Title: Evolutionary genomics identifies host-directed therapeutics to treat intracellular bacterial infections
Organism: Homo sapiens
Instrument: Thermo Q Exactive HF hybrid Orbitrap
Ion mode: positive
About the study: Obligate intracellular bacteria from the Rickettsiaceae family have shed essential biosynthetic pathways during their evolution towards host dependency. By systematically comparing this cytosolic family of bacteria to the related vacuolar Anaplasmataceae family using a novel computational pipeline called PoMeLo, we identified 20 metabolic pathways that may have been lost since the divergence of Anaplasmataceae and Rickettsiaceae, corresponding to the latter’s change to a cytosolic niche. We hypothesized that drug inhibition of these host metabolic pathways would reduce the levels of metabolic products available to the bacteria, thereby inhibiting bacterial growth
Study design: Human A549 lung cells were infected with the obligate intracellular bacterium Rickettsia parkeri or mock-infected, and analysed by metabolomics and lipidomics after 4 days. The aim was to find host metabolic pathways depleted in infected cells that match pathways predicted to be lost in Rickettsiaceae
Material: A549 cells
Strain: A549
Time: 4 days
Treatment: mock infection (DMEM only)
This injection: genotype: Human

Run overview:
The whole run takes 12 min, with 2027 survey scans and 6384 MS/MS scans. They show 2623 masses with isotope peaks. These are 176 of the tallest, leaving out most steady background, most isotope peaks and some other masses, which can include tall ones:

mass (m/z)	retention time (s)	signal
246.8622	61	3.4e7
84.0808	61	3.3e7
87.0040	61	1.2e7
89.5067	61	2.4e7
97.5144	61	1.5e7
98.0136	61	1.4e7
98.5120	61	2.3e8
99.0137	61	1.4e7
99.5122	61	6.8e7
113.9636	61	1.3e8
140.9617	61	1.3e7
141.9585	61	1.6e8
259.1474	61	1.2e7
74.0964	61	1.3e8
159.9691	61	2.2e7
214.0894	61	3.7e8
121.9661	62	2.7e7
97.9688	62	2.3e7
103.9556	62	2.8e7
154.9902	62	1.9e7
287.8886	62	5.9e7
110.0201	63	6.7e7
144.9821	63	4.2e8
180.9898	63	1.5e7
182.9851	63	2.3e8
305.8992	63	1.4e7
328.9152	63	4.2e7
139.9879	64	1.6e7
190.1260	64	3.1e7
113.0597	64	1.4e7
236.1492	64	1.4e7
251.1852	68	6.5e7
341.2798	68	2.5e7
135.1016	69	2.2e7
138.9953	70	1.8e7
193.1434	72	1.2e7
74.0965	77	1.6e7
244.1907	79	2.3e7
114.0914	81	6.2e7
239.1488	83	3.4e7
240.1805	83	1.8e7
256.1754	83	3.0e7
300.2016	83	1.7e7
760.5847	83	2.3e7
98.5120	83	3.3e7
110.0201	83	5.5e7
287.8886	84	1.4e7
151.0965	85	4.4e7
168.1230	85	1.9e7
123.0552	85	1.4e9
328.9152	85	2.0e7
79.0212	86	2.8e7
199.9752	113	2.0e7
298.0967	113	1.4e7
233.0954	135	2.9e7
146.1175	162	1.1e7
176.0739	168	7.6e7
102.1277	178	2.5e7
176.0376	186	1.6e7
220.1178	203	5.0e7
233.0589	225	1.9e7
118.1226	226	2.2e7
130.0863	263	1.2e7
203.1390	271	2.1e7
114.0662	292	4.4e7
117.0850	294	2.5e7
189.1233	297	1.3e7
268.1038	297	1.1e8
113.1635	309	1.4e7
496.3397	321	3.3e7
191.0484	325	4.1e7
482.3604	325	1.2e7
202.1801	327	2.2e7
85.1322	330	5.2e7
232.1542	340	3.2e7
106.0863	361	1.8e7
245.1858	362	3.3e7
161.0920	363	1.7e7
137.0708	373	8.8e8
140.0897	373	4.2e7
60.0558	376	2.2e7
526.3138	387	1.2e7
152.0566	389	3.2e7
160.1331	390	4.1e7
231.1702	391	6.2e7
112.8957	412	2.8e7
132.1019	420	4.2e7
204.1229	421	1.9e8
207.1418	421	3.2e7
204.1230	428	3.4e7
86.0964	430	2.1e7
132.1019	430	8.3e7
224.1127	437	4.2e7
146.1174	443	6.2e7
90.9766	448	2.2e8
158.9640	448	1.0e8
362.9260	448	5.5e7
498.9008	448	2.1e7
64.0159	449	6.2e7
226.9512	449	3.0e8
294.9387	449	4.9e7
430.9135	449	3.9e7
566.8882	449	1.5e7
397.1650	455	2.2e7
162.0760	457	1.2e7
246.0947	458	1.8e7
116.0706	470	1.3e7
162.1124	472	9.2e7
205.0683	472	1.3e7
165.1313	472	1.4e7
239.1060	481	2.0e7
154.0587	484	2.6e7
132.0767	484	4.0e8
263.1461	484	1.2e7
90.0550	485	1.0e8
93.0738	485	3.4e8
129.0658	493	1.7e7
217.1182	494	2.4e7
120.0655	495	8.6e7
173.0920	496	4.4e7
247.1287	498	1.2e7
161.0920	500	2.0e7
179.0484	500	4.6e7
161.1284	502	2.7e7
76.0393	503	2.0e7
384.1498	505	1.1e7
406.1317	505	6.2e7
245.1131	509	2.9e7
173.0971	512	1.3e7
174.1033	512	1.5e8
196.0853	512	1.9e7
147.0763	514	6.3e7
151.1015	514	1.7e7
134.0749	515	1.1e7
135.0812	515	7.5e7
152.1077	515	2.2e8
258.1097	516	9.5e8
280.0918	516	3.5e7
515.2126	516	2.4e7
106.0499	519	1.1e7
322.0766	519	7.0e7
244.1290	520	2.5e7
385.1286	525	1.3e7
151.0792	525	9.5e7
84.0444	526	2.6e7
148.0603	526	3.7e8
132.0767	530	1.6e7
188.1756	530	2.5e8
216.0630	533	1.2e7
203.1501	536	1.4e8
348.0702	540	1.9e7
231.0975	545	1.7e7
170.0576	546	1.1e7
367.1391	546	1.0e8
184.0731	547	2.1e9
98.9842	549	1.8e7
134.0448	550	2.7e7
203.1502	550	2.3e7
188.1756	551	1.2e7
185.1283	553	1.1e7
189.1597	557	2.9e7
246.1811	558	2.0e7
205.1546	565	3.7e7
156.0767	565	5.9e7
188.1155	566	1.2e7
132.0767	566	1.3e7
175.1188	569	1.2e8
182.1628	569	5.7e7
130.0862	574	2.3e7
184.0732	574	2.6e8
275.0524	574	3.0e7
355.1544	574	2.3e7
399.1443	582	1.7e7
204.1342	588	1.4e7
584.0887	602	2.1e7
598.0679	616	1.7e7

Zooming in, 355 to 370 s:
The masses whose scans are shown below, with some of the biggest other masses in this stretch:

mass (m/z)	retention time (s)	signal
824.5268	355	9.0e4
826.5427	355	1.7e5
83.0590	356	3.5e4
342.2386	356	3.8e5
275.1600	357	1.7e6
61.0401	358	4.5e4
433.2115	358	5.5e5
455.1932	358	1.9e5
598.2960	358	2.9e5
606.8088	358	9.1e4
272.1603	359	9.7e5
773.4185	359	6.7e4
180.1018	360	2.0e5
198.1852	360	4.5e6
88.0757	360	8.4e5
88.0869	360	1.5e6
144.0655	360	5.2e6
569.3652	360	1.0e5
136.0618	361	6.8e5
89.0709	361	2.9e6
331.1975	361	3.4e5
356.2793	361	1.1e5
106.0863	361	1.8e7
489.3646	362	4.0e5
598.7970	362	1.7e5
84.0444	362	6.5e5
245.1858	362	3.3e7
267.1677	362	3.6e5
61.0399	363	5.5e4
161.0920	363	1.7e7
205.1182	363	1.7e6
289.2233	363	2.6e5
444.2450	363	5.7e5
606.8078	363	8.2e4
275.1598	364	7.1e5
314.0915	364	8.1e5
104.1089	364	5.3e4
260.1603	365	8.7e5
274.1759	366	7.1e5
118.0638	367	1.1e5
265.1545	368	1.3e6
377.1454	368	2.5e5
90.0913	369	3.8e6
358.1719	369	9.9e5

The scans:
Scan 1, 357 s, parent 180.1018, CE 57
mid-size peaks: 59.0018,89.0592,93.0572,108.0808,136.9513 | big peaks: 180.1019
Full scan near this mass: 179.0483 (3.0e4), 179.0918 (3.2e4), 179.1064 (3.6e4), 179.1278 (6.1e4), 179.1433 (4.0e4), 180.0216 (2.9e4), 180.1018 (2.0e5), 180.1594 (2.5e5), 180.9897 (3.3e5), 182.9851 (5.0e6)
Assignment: Likely formula C10H13NO2 ([M+H]+, ion C10H14NO2+). (p = 0.84) The spectrum may be mixed.
Fragment ions: 93.0572 C6H7N+• | 108.0808 C7H10N+ (loss of C3H4O2) | 180.1019 C10H14NO2+ (precursor)
Possible structures for C10H13NO2 [M+H]+ (probability): 2-[2-(3-oxopropyl)pyrrol-1-yl]propanal, CC(C=O)n1cccc1CCC=O, p=0.07 | ethyl 4-amino-3-methylbenzoate, CCOC(=O)c1ccc(N)c(C)c1, p=0.03 | other, p=0.90

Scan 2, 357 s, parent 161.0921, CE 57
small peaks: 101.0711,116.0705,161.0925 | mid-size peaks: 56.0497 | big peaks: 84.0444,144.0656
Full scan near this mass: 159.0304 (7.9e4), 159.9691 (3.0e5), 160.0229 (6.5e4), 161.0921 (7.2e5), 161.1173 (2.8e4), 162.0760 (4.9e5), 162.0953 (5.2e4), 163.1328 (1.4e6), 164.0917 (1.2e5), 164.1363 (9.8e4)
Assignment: The ion is C6H13N2O3+. (p = 1.00). Likely class: Carboxylic acids and derivatives.
Fragment ions: 56.0497 C3H6N+ (loss of C3H7NO3) | 84.0444 C4H6NO+ (loss of C2H7NO2) | 116.0705 C5H10NO2+ (loss of CH3NO) | 144.0656 C6H10NO3+ (loss of NH3) | 161.0925 C6H13N2O3+ (precursor)

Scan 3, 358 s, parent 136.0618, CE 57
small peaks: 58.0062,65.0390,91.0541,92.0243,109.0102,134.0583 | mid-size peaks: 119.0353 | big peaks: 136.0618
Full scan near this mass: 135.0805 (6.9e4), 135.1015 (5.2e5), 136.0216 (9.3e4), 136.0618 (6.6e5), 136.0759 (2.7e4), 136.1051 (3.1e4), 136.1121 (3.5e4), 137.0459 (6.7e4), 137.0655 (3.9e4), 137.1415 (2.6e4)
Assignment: The ion is C5H6N5+. (p = 1.00).
Fragment ions: 92.0243 C4H2N3+ (loss of CH4N2) | 119.0353 C5H3N4+ (loss of NH3)

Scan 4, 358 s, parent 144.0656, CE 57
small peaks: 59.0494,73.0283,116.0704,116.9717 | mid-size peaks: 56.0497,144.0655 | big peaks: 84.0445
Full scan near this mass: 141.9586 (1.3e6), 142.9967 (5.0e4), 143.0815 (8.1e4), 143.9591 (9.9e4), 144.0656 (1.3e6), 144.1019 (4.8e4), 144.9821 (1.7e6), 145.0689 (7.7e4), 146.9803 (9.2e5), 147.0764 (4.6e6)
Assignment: The ion is C6H10NO3+. (p = 1.00).
Fragment ions: 56.0497 C3H6N+ (loss of C3H4O3) | 84.0445 C4H6NO+ (loss of C2H4O2) | 116.0704 C5H10NO2+ (loss of CO) | 144.0655 C6H10NO3+ (precursor)

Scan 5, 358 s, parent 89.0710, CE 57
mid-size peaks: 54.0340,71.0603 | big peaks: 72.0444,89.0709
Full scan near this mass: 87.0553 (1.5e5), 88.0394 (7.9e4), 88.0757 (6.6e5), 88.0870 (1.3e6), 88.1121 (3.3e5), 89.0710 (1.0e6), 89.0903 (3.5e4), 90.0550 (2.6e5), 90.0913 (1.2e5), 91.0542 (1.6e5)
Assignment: Likely formula C3H8N2O ([M+H]+, ion C3H9N2O+). (p = 0.82).
Fragment ions: 54.0340 C3H4N+ (loss of H2O + NH3) | 71.0603 C3H7N2+ (loss of H2O) | 72.0444 C3H6NO+ (loss of NH3) | 89.0709 C3H9N2O+ (precursor)

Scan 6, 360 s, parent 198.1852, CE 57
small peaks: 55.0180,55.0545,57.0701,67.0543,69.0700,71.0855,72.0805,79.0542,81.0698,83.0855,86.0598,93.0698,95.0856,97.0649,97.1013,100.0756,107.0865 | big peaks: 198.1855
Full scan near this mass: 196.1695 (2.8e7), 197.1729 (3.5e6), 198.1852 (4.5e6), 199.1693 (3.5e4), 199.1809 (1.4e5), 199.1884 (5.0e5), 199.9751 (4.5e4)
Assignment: The ion is C12H24NO+. (p = 1.00).
Fragment ions: 55.0180 C3H3O+ (loss of C9H21N) | 55.0545 C4H7+ (loss of C8H17NO) | 57.0701 C4H9+ (loss of C8H15NO) | 67.0543 C5H7+ (loss of C7H17NO) | 69.0700 C5H9+ (loss of C7H15NO) | 71.0855 C5H11+ (loss of C7H13NO) | 72.0805 C4H10N+ (loss of C8H14O) | 79.0542 C6H7+ | 81.0698 C6H9+ (loss of C6H15NO) | 83.0855 C6H11+ (loss of C6H13NO) | 86.0598 C4H8NO+ (loss of C8H16) | 93.0698 C7H9+ | 95.0856 C7H11+ (loss of C5H13NO) | 97.0649 C6H9O+ (loss of C6H15N) | 97.1013 C7H13+ (loss of C5H11NO) | 100.0756 C5H10NO+ (loss of C7H14) | 107.0865 C8H11+ | 198.1855 C12H24NO+ (precursor)
Possible structures (probability): Azacyclotridecan-2-one, O=C1CCCCCCCCCCCN1 as [M+H]+, p=0.46 | 5-aminododecanoic acid, CCCCCCCC(N)CCCC(=O)O as [M+H-H2O]+, p=0.03 | other, p=0.51

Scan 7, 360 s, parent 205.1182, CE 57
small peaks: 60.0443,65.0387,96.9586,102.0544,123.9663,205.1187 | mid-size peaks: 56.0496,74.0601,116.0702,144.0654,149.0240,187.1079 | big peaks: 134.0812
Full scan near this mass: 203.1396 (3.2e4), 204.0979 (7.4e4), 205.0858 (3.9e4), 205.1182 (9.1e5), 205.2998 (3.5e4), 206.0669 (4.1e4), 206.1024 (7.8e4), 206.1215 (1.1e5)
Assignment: [M+H]+ of C8H16N2O4; a weak lead is methyl 2-(2-aminopropanoylamino)-3-hydroxybutanoate, COC(=O)C(NC(=O)C(C)N)C(C)O or something close to it. (p = 0.50).
Fragment ions: 56.0496 C3H6N+ (loss of C5H11NO4) | 60.0443 C2H6NO+ (loss of C6H11NO3) | 65.0387 C5H5+ | 74.0601 C3H8NO+ (loss of C5H9NO3) | 102.0544 C4H8NO2+ (loss of C4H9NO2) | 116.0702 C5H10NO2+ (loss of C3H7NO2) | 134.0812 C5H12NO3+ (loss of C3H5NO) | 144.0654 C6H10NO3+ (loss of C2H7NO) | 187.1079 C8H15N2O3+ (loss of H2O) | 205.1187 C8H17N2O4+ (precursor)

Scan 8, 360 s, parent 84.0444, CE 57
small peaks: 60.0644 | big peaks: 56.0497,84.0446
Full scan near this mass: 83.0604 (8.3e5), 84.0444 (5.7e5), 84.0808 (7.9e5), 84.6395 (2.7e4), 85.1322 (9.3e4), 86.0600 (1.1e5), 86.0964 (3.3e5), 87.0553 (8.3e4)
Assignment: Likely formula C4H5NO ([M+H]+, ion C4H6NO+). A better scan would help confirm this. (p = 0.84) The spectrum may be mixed.
Fragment ions: 56.0497 C3H6N+ (loss of CO) | 84.0446 C4H6NO+ (precursor)

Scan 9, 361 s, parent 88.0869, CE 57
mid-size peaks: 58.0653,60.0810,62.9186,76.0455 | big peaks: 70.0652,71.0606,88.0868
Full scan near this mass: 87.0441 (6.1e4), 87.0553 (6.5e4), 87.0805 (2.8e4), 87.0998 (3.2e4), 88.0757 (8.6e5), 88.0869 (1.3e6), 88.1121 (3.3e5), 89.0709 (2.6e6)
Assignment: Likely formula C3H9N3 ([M+H]+, ion C3H10N3+).

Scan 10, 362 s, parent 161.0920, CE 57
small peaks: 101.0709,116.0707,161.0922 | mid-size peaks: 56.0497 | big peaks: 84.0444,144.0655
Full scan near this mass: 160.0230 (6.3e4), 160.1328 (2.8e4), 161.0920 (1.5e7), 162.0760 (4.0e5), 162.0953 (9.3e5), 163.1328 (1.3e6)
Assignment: The ion is C6H13N2O3+. (p = 1.00). Likely class: Carboxylic acids and derivatives.
Fragment ions: 56.0497 C3H6N+ (loss of C3H7NO3) | 84.0444 C4H6NO+ (loss of C2H7NO2) | 116.0707 C5H10NO2+ (loss of CH3NO) | 144.0655 C6H10NO3+ (loss of NH3) | 161.0922 C6H13N2O3+ (precursor)

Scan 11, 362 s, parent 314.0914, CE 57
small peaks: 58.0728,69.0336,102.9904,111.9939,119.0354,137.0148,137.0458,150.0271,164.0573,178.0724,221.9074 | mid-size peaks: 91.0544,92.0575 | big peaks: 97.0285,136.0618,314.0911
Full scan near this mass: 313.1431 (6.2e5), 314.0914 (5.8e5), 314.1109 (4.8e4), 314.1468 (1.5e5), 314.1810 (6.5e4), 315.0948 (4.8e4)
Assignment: Tentatively 5'-Deoxy-5'-(methylsulfinyl)adenosine, C[S+]([O-])CC1OC(n2cnc3c(N)ncnc32)C(O)C1O (C11H15N5O4S, [M+H]+). (p = 0.69). Likely class: 5'-deoxyribonucleosides.
Fragment ions: 69.0336 C4H5O+ | 91.0544 C7H7+ | 97.0285 C5H5O2+ | 119.0354 C5H3N4+ (loss of C6H13NO4S) | 136.0618 C5H6N5+ (loss of C6H10O4S) | 137.0458 C5H5N4O+ (loss of C6H11NO3S) | 164.0573 C6H6N5O+ (loss of C5H10O3S) | 178.0724 C7H8N5O+ (loss of C4H8O3S) | 314.0911 C11H16N5O4S+ (precursor)
Possible structures for C11H15N5O4S [M+H]+ (probability): 5'-Deoxy-5'-(methylsulfinyl)adenosine, C[S+]([O-])CC1OC(n2cnc3c(N)ncnc32)C(O)C1O, p=0.69 | other, p=0.31

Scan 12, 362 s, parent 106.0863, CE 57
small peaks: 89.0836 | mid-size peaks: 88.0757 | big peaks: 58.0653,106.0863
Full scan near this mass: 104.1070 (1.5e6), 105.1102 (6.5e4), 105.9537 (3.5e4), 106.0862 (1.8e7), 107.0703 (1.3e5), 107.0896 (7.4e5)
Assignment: Likely formula C4H11NO2 ([M+H]+, ion C4H12NO2+). (p = 0.92).
Fragment ions: 58.0653 C3H8N+ (loss of CH4O2) | 88.0757 C4H10NO+ (loss of H2O) | 106.0863 C4H12NO2+ (precursor)
Possible structures for C4H11NO2 [M+H]+ (probability): 2-hydroxy-N,N-dimethylethanamine oxide, C[N+](C)([O-])CCO, p=0.31 | other, p=0.69

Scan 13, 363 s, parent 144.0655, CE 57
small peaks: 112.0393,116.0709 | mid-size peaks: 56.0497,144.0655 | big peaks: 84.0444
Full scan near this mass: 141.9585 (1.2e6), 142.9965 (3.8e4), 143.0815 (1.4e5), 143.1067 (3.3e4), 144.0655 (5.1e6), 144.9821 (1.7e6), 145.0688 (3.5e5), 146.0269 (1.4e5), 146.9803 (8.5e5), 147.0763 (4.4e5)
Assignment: The ion is C6H10NO3+. (p = 1.00). Likely class: Carboxylic acids and derivatives.
Fragment ions: 56.0497 C3H6N+ (loss of C3H4O3) | 84.0444 C4H6NO+ (loss of C2H4O2) | 144.0655 C6H10NO3+ (precursor)

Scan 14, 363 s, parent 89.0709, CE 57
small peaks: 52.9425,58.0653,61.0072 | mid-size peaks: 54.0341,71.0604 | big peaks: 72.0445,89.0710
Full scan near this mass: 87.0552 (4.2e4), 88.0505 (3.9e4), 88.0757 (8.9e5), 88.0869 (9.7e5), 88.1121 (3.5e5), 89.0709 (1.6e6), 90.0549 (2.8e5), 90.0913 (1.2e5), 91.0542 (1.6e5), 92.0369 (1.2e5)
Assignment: The ion is C3H9N2O+. (p = 1.00).
Fragment ions: 54.0341 C3H4N+ (loss of H2O + NH3) | 71.0604 C3H7N2+ (loss of H2O) | 72.0445 C3H6NO+ (loss of NH3) | 89.0710 C3H9N2O+ (precursor)

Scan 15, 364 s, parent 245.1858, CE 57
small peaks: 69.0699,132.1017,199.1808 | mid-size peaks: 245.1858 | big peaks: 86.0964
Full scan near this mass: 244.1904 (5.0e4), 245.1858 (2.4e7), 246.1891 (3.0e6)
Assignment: Likely formula C12H24N2O3 ([M+H]+, ion C12H25N2O3+). (p = 1.00). Likely class: Carboxylic acids and derivatives.
Fragment ions: 69.0699 C5H9+ (loss of C7H16N2O3) | 86.0964 C5H12N+ (loss of C7H13NO3) | 245.1858 C12H25N2O3+ (precursor)
Possible structures for C12H24N2O3 [M+H]+ (probability): Isoleucylisoleucine, CCC(C)C(N)C(=O)NC(C(=O)O)C(C)CC, p=0.06 | Leucylleucine, CC(C)CC(N)C(=O)NC(CC(C)C)C(=O)O, p=0.05 | H-Leu-Ile-OH, CCC(C)C(NC(=O)C(N)CC(C)C)C(=O)O, p=0.05 | H-Ile-Leu-OH, CCC(C)C(N)C(=O)NC(CC(C)C)C(=O)O, p=0.04 | other, p=0.80

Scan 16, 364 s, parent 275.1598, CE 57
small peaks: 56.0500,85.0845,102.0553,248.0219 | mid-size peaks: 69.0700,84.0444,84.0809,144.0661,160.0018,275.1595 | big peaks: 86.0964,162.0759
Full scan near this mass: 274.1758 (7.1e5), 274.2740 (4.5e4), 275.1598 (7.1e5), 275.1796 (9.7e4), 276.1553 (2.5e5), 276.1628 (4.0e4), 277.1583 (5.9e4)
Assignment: Level 3: related to the [M+H]+ ion of Leu-Glu, CC(C)CC(N)C(=O)NC(CCC(=O)O)C(=O)O, with +CH2 (+14.0157 Da). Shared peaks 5, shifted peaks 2. That gives C12H22N2O5 ([M+H]+). Treat the relationship as a lead only.
Fragment ions: 69.0700 C5H9+ | 84.0444 C4H6NO+ (loss of C8H17NO4) | 84.0809 C5H10N+ (loss of C7H13NO5) | 86.0964 C5H12N+ (loss of C7H11NO5) | 102.0553 C4H8NO2+ (loss of C8H15NO3) | 144.0661 C6H10NO3+ (loss of C6H13NO2) | 162.0759 C6H12NO4+ (loss of C6H11NO) | 275.1595 C12H23N2O5+ (precursor)

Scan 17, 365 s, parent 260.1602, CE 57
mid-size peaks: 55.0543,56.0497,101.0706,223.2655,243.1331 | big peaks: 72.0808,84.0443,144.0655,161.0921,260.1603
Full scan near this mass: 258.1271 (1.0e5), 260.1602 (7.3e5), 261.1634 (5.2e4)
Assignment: Likely formula C11H21N3O4 ([M+H]+, ion C11H22N3O4+). (p = 0.96). Likely class: Carboxylic acids and derivatives.
Fragment ions: 55.0543 C4H7+ | 56.0497 C3H6N+ | 72.0808 C4H10N+ (loss of C7H12N2O4) | 84.0443 C4H6NO+ (loss of C7H16N2O3) | 101.0706 C4H9N2O+ (loss of C7H13NO3) | 144.0655 C6H10NO3+ (loss of C5H12N2O) | 161.0921 C6H13N2O3+ (loss of C5H9NO) | 243.1331 C11H19N2O4+ (loss of NH3) | 260.1603 C11H22N3O4+ (precursor)
Possible structures for C11H21N3O4 [M+H]+ (probability): COC(=O)C(CCC(N)=O)NC(=O)C(N)C(C)C (in silico), p=0.14 | other, p=0.86

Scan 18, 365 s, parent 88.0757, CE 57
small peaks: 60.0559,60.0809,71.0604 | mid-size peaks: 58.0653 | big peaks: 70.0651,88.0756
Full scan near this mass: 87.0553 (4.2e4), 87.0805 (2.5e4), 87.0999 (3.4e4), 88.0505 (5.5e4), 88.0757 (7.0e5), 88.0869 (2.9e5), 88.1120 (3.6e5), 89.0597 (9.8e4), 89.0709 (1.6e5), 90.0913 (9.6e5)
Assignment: The ion is C4H10NO+. (p = 1.00).
Fragment ions: 58.0653 C3H8N+ (loss of CH2O) | 60.0809 C3H10N+ (loss of CO) | 70.0651 C4H8N+ (loss of H2O) | 88.0756 C4H10NO+ (precursor)

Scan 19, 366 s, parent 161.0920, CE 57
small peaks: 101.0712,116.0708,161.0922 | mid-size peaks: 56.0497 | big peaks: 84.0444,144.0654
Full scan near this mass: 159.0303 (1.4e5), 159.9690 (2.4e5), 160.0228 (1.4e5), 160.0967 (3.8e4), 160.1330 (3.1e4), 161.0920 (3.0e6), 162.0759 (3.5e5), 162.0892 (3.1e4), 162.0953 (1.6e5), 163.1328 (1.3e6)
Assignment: The ion is C6H13N2O3+. (p = 1.00). Likely class: Carboxylic acids and derivatives.
Fragment ions: 56.0497 C3H6N+ (loss of C3H7NO3) | 84.0444 C4H6NO+ (loss of C2H7NO2) | 116.0708 C5H10NO2+ (loss of CH3NO) | 144.0654 C6H10NO3+ (loss of NH3) | 161.0922 C6H13N2O3+ (precursor)

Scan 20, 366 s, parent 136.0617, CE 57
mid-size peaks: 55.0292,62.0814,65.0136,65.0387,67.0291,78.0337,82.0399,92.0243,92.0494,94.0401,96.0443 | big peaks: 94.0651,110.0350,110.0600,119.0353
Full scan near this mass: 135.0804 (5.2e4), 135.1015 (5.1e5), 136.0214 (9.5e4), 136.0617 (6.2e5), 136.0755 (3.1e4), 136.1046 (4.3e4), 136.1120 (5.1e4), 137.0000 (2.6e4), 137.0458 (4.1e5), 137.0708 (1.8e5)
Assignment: The ion is C5H6N5+.

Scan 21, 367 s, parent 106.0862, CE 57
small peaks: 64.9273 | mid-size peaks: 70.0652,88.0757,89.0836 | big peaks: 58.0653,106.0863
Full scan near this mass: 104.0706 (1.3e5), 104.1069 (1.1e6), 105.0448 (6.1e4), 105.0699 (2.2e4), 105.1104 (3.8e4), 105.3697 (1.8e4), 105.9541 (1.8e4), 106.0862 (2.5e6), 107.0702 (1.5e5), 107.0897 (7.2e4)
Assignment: Likely formula C4H11NO2 ([M+H]+, ion C4H12NO2+). (p = 0.98).
Fragment ions: 58.0653 C3H8N+ (loss of CH4O2) | 70.0652 C4H8N+ (loss of 2 H2O) | 88.0757 C4H10NO+ (loss of H2O) | 106.0863 C4H12NO2+ (precursor)
Possible structures for C4H11NO2 [M+H]+ (probability): Diethanolamine, OCCNCCO, p=0.39 | other, p=0.61

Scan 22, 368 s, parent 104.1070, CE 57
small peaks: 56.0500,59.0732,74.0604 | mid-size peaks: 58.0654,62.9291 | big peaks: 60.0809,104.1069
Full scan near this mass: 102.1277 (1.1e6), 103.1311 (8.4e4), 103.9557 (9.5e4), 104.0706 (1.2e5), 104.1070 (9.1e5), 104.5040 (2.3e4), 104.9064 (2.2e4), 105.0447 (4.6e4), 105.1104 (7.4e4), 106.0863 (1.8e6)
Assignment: The ion is C5H14NO+. (p = 1.00). Likely class: Organonitrogen compounds. Possibly formed in the source.
Fragment ions: 56.0500 C3H6N+ | 58.0654 C3H8N+ (loss of C2H6O) | 60.0809 C3H10N+ (loss of C2H4O) | 74.0604 C3H8NO+ (loss of C2H6) | 104.1069 C5H14NO+ (precursor)

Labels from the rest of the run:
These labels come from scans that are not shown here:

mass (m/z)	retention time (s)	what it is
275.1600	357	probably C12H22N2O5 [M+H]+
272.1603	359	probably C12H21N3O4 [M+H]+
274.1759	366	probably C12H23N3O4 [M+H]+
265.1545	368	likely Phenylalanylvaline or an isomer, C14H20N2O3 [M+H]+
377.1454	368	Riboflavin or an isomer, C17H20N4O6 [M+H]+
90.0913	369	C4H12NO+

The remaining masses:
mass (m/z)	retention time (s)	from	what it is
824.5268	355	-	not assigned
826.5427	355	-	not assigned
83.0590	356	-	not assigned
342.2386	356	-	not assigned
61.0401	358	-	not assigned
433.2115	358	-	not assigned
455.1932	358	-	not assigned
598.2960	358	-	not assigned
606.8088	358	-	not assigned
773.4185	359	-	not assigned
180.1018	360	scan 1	probably C10H13NO2 [M+H]+ (the spectrum may be mixed)
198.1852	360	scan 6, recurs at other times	C12H24NO+ (perhaps background, or a peak's tail)
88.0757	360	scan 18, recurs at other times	C4H10NO+ (perhaps background, or a peak's tail)
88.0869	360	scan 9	probably C3H9N3 [M+H]+
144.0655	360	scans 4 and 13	C6H10NO3+
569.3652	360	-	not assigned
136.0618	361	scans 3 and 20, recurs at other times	C5H6N5+ (perhaps background, or a peak's tail)
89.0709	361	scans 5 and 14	probably C3H8N2O [M+H]+
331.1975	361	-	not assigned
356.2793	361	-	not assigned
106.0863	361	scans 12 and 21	probably C4H11NO2 [M+H]+
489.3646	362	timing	probably [2M+H]+ of the molecule that gives 245.1858 (C12H24N2O3)
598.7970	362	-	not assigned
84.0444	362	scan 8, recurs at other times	probably C4H5NO [M+H]+ (the spectrum may be mixed) (perhaps background, or a peak's tail)
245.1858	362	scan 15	probably C12H24N2O3 [M+H]+
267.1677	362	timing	probably [M+Na]+ of the molecule that gives 245.1858 (C12H24N2O3)
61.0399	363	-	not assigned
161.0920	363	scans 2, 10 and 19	C6H13N2O3+
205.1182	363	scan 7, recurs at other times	tentatively methyl 2-(2-aminopropanoylamino)-3-hydroxybutanoate or an isomer, C8H16N2O4 [M+H]+ (perhaps background, or a peak's tail)
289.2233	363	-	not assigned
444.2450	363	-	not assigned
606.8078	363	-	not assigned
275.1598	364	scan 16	probably C12H22N2O5 [M+H]+
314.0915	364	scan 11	tentatively 5'-Deoxy-5'-(methylsulfinyl)adenosine, C11H15N5O4S [M+H]+
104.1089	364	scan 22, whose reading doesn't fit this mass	not assigned
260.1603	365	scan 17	probably C11H21N3O4 [M+H]+
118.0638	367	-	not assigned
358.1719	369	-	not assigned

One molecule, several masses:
- At 362 s, 3 masses probably come from one molecule, C12H24N2O3: 245.1858 [M+H]+, 267.1677 [M+Na]+ and 489.3646 [2M+H]+.